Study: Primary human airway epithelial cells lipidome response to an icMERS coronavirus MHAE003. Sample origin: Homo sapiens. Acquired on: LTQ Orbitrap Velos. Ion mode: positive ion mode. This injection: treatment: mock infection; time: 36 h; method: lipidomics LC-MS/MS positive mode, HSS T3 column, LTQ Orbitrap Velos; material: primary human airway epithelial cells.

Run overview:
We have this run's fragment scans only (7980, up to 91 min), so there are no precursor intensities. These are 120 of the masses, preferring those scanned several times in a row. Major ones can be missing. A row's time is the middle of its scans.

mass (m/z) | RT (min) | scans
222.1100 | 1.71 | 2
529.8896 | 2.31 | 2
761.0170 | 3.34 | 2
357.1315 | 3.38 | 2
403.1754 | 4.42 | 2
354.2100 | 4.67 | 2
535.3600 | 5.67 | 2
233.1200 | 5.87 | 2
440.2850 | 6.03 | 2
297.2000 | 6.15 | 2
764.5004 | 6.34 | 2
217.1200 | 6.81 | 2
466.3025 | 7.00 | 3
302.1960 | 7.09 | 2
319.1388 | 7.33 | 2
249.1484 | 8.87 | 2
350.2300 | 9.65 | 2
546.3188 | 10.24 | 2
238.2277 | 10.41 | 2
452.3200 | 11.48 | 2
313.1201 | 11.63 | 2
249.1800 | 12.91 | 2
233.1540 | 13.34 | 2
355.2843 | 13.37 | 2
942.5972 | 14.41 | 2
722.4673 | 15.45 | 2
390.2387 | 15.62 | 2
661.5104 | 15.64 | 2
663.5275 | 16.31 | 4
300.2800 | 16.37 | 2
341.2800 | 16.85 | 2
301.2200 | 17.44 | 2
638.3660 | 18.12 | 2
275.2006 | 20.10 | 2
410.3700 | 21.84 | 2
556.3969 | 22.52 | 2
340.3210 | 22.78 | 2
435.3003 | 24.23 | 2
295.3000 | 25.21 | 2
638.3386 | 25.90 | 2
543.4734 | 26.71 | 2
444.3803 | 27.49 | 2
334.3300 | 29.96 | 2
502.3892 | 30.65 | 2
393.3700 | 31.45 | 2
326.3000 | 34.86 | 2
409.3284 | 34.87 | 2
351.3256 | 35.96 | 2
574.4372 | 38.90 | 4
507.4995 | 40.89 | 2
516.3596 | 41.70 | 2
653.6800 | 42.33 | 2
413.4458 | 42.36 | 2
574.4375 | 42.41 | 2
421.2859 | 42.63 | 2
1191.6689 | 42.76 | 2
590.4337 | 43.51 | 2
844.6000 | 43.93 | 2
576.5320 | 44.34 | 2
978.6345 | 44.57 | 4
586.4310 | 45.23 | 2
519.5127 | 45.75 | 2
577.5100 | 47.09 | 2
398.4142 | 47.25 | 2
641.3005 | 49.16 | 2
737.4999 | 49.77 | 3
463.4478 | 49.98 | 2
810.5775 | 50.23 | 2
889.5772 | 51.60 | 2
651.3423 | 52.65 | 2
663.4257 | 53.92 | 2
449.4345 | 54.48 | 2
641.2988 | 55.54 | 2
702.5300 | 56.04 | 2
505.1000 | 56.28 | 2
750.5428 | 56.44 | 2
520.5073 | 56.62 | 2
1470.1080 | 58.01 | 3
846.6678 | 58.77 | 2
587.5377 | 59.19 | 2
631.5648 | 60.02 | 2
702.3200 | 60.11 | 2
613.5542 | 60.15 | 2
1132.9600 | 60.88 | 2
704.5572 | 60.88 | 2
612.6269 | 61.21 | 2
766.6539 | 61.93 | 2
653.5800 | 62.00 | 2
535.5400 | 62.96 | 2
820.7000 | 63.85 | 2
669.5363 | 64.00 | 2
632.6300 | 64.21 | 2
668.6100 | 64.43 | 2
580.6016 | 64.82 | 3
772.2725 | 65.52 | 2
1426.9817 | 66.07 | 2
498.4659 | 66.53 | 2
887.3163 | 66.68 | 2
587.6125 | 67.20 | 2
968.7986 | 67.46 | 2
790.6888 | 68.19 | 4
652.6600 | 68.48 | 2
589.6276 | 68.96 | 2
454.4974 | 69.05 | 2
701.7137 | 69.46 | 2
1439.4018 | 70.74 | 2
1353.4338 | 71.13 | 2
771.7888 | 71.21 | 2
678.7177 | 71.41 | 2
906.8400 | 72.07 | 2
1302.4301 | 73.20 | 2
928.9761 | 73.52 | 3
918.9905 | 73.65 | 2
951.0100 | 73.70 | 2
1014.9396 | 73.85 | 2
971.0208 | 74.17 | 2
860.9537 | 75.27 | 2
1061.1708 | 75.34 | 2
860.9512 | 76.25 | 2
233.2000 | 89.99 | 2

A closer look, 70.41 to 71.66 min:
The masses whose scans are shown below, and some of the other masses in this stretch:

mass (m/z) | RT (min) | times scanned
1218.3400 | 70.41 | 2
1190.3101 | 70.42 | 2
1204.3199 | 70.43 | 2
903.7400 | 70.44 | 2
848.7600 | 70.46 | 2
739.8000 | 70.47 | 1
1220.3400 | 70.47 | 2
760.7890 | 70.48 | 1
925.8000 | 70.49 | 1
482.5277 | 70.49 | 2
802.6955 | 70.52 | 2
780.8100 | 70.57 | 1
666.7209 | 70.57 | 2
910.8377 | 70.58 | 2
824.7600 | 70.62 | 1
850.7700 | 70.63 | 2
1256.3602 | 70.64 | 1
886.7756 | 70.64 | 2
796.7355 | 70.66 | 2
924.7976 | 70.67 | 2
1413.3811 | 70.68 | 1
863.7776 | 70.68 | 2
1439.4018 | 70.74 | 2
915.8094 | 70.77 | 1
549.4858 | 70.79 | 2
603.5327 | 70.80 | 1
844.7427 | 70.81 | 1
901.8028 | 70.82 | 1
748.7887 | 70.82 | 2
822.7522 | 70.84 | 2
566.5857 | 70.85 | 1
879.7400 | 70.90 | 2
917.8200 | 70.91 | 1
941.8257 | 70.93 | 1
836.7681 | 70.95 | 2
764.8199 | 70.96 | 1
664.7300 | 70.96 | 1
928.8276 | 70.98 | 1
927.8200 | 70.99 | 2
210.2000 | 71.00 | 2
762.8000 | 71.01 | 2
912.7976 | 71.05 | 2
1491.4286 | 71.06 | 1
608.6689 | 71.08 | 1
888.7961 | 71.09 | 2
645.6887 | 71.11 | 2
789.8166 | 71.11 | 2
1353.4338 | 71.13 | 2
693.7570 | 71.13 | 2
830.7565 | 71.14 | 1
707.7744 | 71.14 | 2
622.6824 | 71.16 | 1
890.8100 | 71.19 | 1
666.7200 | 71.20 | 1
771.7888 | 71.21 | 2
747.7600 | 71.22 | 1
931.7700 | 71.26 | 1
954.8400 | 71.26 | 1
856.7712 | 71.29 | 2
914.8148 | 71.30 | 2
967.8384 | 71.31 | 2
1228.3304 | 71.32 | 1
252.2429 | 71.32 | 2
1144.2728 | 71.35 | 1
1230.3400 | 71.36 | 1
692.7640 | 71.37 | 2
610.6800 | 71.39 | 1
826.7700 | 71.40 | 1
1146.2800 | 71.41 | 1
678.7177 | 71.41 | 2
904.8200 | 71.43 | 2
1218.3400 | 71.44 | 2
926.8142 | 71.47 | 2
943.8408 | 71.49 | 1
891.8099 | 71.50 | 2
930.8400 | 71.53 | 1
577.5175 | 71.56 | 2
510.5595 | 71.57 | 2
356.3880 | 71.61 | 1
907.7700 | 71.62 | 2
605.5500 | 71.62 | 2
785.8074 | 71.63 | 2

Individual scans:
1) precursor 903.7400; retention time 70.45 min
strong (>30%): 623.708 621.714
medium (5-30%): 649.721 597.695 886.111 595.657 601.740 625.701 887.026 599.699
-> Ion formula C57H100NaO6+; adduct and structure open. This scan alone may not settle the call.

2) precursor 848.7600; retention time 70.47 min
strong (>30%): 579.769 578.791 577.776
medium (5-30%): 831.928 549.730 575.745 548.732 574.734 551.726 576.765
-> Tentative composition C53H100NO6+. The selected precursor is its M+2 isotope peak.

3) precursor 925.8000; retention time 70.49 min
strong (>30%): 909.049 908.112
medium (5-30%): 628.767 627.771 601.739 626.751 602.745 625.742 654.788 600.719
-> Tentative composition C59H106NO6+. The selected precursor is its M+1 isotope peak.

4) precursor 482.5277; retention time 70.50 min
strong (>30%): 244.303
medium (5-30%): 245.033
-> Ion formula C32H68NO+; adduct and structure open. This scan alone may not settle the call. Much of the strong signal is not assigned to this ion.

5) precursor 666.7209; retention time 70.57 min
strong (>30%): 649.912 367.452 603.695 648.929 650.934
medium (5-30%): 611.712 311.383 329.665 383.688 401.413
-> Likely inorganic or metal-containing ion.

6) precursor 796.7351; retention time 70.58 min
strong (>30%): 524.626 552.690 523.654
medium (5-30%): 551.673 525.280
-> Ion formula C49H98NO6+; adduct and structure open. This scan alone may not settle the call.

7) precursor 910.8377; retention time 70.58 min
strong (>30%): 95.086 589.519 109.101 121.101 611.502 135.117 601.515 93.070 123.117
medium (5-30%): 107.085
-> Small ions: 135.117 C10H15+, 123.117 C9H15+, 121.101 C9H13+, 109.101 C8H13+, 107.085 C8H11+, 95.086 C7H11+, 93.070 C7H9+. Formula: undetermined. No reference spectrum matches.

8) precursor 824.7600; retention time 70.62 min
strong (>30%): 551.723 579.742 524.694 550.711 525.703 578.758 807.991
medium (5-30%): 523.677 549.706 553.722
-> Tentative composition C51H100NO6+. The selected precursor is its M+2 isotope peak.

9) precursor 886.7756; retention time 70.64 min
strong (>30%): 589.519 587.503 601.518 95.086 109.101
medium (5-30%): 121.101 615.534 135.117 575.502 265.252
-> Small ions: 135.117 C10H15+, 121.101 C9H13+, 109.101 C8H13+, 95.086 C7H11+. Formula: undetermined. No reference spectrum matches.

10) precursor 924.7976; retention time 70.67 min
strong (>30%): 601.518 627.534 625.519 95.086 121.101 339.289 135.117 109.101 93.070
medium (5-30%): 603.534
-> Level 3: TG 56:6 | C59H102O6 | [M+NH4]+.
Peak assignments: 93.070: C7H9+ | 95.086: C7H11+ | 109.101: C8H13+ | 121.101: C9H13+ | 135.117: C10H15+ | 339.289: C21H39O3+ | 601.518: C39H69O4+ | 603.534: C39H71O4+ | 625.519: C41H69O4+ | 627.534: C41H71O4+

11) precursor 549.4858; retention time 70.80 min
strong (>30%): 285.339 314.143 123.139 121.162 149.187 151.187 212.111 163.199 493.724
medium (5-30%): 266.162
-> Ion formula C35H65O4+; adduct and structure open. This scan alone may not settle the call.

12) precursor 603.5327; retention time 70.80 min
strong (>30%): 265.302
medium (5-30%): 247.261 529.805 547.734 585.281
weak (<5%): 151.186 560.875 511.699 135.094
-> Tentative composition C39H71O4+. This scan alone may not settle the call.

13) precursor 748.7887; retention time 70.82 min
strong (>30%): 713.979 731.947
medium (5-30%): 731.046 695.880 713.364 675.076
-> Tentative composition C50H102NO2+. This scan alone may not settle the call. Much of the strong signal is not assigned to this ion.

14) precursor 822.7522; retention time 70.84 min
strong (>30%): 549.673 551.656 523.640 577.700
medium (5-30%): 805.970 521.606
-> Ion formula C51H100NO6+; adduct and structure open. This scan alone may not settle the call.

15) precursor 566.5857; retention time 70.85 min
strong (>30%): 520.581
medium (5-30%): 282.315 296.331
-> Likely formula C37H75NO2 ([M+H]+, ion C37H76NO2+).
Peak assignments: 282.315: C19H40N+ | 296.331: C20H42N+ | 520.581: C36H74N+ (CH2O2 lost)
Ranked candidates for C37H75NO2 [M+H]+: CCCCCCCCCCCCCCCCCCNC(CCCCCCCCCCCCCCCCC)C(=O)O (in silico) 0.09 | CCCCCCCCCCCCCCCCCCC(NCCCCCCCCCCCCCCCCC)C(=O)O (in silico) 0.06 | CCCCCCCCCCCCCCCCCCCC(NCCCCCCCCCCCCCCCC)C(=O)O (in silico) 0.03 | not listed 0.82

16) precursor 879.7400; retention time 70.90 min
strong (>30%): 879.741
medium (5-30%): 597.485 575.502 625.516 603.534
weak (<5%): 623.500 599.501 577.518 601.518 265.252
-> Likely formula C55H100O6 ([M+Na]+, ion C55H100NaO6+).
Peak assignments: 265.252: C18H33O+ | 623.500: C39H68NaO4+ | 879.741: C55H100NaO6+ precursor

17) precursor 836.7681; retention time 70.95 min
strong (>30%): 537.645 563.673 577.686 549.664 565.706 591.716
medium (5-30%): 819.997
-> Ion formula C52H102NO6+; adduct and structure open. This scan alone may not settle the call.

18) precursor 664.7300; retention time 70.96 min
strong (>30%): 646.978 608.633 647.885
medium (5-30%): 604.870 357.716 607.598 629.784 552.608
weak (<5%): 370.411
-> Likely inorganic or metal-containing ion.

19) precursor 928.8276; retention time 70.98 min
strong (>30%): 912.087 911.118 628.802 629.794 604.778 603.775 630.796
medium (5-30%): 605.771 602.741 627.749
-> Tentative composition C59H110NO6+. This scan alone may not settle the call.

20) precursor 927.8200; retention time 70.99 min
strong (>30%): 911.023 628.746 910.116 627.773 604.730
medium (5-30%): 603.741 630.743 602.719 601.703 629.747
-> Tentative composition C59H108NO6+. The selected precursor is its M+1 isotope peak.

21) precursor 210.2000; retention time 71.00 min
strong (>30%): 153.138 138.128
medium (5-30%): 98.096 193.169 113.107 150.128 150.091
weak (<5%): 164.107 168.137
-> Formula: undetermined. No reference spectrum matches.

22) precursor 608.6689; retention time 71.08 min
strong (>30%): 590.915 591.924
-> Likely inorganic or metal-containing ion. This scan alone may not settle the call.

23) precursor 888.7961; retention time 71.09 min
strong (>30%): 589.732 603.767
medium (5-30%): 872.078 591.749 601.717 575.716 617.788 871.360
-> Tentative composition C56H106NO6+. This scan alone may not settle the call.

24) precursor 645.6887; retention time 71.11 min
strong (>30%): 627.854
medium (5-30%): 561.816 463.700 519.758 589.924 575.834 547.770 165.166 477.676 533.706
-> Likely inorganic or metal-containing ion.

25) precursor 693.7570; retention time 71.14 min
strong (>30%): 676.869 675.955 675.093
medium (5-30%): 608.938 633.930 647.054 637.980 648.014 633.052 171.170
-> Likely inorganic or metal-containing ion.

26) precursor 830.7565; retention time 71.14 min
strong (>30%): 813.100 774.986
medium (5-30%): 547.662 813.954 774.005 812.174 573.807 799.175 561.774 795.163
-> Tentative composition C53H100NO5+. This scan alone may not settle the call.

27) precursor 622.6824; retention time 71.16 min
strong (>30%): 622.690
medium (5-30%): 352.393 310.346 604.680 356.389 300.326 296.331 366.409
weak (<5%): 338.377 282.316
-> Likely formula C42H87NO ([M+H]+, ion C42H88NO+).
Peak assignments: 282.316: C19H40N+ | 296.331: C20H42N+ | 300.326: C19H42NO+ | 310.346: C21H44N+ | 338.377: C23H48N+ | 352.393: C24H50N+ | 356.389: C23H50NO+ | 366.409: C25H52N+ | 622.690: C42H88NO+ precursor

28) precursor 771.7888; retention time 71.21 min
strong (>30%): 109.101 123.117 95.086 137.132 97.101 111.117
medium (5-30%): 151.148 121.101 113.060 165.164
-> Small ions: 165.164 C12H21+, 151.148 C11H19+, 137.132 C10H17+, 123.117 C9H15+, 121.101 C9H13+, 111.117 C8H15+, 109.101 C8H13+, 97.101 C7H13+, 95.086 C7H11+. Formula: undetermined. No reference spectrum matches.

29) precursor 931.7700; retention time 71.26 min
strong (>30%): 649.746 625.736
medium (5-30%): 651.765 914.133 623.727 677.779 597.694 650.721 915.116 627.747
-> Ion formula C59H104NaO6+; adduct and structure open. This scan alone may not settle the call.

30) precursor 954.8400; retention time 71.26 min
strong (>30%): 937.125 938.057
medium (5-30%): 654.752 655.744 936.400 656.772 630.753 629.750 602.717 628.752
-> Tentative composition C61H112NO6+. This scan alone may not settle the call. Much of the strong signal is not assigned to this ion.

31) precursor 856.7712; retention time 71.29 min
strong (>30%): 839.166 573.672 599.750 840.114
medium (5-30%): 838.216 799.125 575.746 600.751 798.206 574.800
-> Tentative composition C55H102NO5+. This scan alone may not settle the call.

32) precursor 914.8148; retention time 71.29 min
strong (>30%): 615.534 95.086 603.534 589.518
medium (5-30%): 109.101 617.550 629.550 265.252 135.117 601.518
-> triacylglycerol; TG 55:4; C58H104O6; [M+NH4]+.
Peak assignments: 95.086: C7H11+ | 109.101: C8H13+ | 135.117: C10H15+ | 265.252: C18H33O+ | 589.518: C38H69O4+ | 601.518: C39H69O4+ | 603.534: C39H71O4+ | 615.534: C40H71O4+ | 617.550: C40H73O4+ | 629.550: C41H73O4+

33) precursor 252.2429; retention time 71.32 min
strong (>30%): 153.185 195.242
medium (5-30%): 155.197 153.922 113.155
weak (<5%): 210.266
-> Ion formula C15H30N3+; adduct and structure open. This scan alone may not settle the call. Much of the strong signal is not assigned to this ion.

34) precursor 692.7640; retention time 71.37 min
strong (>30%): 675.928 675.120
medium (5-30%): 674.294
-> Likely inorganic or metal-containing ion.

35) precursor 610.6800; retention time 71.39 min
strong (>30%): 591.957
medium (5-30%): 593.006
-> Likely inorganic or metal-containing ion. This scan alone may not settle the call.

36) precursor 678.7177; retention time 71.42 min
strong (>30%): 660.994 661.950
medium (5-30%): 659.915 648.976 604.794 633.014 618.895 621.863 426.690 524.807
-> Likely inorganic or metal-containing ion.

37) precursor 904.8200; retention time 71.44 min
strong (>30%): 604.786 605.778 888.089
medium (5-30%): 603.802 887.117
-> Tentative composition C57H108NO6+. The selected precursor is its M+2 isotope peak.

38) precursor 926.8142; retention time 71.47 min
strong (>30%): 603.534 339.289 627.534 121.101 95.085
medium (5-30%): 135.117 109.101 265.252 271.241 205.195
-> Level 3: TG 56:5 | C59H104O6 | [M+NH4]+. Sum composition; the individual chains are not resolved.
Peak assignments: 95.085: C7H11+ | 109.101: C8H13+ | 121.101: C9H13+ | 135.117: C10H15+ | 205.195: C15H25+ | 265.252: C18H33O+ | 271.241: C20H31+ | 339.289: C21H39O3+ | 603.534: C39H71O4+ | 627.534: C41H71O4+

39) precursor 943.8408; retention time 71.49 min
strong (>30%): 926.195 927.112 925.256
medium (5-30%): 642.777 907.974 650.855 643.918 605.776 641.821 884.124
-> Tentative composition C59H111N2O6+. This ion alone may not settle the call. Much of the strong signal is not assigned to this ion.

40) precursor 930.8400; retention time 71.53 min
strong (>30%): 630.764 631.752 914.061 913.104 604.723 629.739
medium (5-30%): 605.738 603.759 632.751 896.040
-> Tentative composition C59H110NO6+. The selected precursor is its M+2 isotope peak.

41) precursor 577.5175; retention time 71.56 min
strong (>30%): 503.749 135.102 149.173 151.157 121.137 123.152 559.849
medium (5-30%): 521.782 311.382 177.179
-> Ion formula C37H69O4+; adduct and structure open. This scan alone may not settle the call.

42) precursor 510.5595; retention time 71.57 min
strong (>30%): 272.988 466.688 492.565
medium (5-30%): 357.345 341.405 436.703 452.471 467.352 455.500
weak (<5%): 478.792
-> Likely inorganic or metal-containing ion.

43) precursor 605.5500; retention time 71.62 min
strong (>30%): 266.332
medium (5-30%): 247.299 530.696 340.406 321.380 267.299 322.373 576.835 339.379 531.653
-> Tentative composition C39H73O4+.

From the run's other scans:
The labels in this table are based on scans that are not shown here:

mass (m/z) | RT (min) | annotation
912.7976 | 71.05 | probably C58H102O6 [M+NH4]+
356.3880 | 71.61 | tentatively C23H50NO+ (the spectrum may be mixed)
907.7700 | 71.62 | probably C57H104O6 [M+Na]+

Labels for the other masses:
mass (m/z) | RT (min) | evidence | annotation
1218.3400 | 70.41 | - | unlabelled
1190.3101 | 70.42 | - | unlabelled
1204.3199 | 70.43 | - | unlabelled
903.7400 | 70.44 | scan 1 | probably C57H100NaO6+
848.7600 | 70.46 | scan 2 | perhaps an isotope peak of C53H100NO6+
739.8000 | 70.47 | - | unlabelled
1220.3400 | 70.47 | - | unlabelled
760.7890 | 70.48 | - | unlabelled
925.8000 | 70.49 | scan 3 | perhaps an isotope peak of C59H106NO6+
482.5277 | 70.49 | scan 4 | probably C32H68NO+ (the spectrum may be mixed)
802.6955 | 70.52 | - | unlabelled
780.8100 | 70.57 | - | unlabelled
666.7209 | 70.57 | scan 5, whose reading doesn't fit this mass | unlabelled
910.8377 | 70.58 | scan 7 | unlabelled
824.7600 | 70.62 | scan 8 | perhaps an isotope peak of C51H100NO6+
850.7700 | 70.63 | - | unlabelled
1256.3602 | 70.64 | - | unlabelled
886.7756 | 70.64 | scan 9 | unlabelled
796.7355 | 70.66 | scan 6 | probably C49H98NO6+
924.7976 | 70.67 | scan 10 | TG 56:6, C59H102O6 [M+NH4]+
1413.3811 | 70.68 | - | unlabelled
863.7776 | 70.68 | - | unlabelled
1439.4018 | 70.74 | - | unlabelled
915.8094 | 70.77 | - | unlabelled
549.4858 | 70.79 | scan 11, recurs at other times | probably C35H65O4+ (perhaps background, or a peak's tail)
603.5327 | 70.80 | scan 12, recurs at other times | tentatively C39H71O4+ (perhaps background, or a peak's tail)
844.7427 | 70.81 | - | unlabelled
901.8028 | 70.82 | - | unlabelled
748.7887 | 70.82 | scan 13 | tentatively C50H102NO2+ (the spectrum may be mixed)
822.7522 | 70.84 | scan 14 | probably C51H100NO6+
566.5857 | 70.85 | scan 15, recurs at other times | probably C37H75NO2 [M+H]+ (perhaps background, or a peak's tail)
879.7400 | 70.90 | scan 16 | probably C55H100O6 [M+Na]+
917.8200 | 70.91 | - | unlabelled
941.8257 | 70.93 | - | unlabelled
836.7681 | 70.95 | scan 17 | probably C52H102NO6+
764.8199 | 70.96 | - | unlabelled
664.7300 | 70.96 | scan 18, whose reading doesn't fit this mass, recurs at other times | unlabelled (perhaps background, or a peak's tail)
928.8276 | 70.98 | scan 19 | tentatively C59H110NO6+
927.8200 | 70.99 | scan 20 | perhaps an isotope peak of C59H108NO6+
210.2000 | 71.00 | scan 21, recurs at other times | unlabelled (perhaps background, or a peak's tail)
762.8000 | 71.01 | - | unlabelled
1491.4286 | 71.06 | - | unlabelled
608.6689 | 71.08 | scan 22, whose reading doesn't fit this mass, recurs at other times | unlabelled (perhaps background, or a peak's tail)
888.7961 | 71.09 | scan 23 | tentatively C56H106NO6+
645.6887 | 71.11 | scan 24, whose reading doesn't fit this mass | unlabelled
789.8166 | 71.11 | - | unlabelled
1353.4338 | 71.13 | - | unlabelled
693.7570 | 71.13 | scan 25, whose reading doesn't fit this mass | unlabelled
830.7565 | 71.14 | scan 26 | tentatively C53H100NO5+
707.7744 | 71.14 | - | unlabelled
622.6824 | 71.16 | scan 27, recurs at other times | probably C42H87NO [M+H]+ (perhaps background, or a peak's tail)
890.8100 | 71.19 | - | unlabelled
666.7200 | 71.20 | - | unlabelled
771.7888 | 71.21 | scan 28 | unlabelled
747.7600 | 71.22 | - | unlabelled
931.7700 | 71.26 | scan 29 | probably C59H104NaO6+
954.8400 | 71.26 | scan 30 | tentatively C61H112NO6+ (the spectrum may be mixed)
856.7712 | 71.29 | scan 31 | tentatively C55H102NO5+
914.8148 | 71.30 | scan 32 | TG 55:4, C58H104O6 [M+NH4]+
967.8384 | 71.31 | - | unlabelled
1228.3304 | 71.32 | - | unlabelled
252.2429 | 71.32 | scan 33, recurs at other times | probably C15H30N3+ (the spectrum may be mixed) (perhaps background, or a peak's tail)
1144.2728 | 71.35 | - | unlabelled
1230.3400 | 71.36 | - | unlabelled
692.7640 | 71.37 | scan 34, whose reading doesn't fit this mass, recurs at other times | unlabelled (perhaps background, or a peak's tail)
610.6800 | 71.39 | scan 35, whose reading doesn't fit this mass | unlabelled
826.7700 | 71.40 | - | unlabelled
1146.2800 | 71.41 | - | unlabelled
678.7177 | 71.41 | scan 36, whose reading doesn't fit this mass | unlabelled
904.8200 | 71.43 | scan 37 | perhaps an isotope peak of C57H108NO6+
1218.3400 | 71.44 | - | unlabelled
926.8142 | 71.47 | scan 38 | TG 56:5, C59H104O6 [M+NH4]+
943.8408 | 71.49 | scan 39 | tentatively C59H111N2O6+ (the spectrum may be mixed)
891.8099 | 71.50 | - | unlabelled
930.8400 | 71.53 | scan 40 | perhaps an isotope peak of C59H110NO6+
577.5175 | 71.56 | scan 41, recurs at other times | probably C37H69O4+ (perhaps background, or a peak's tail)
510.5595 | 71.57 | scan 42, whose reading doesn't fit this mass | unlabelled
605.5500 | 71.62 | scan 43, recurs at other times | tentatively C39H73O4+ (perhaps background, or a peak's tail)
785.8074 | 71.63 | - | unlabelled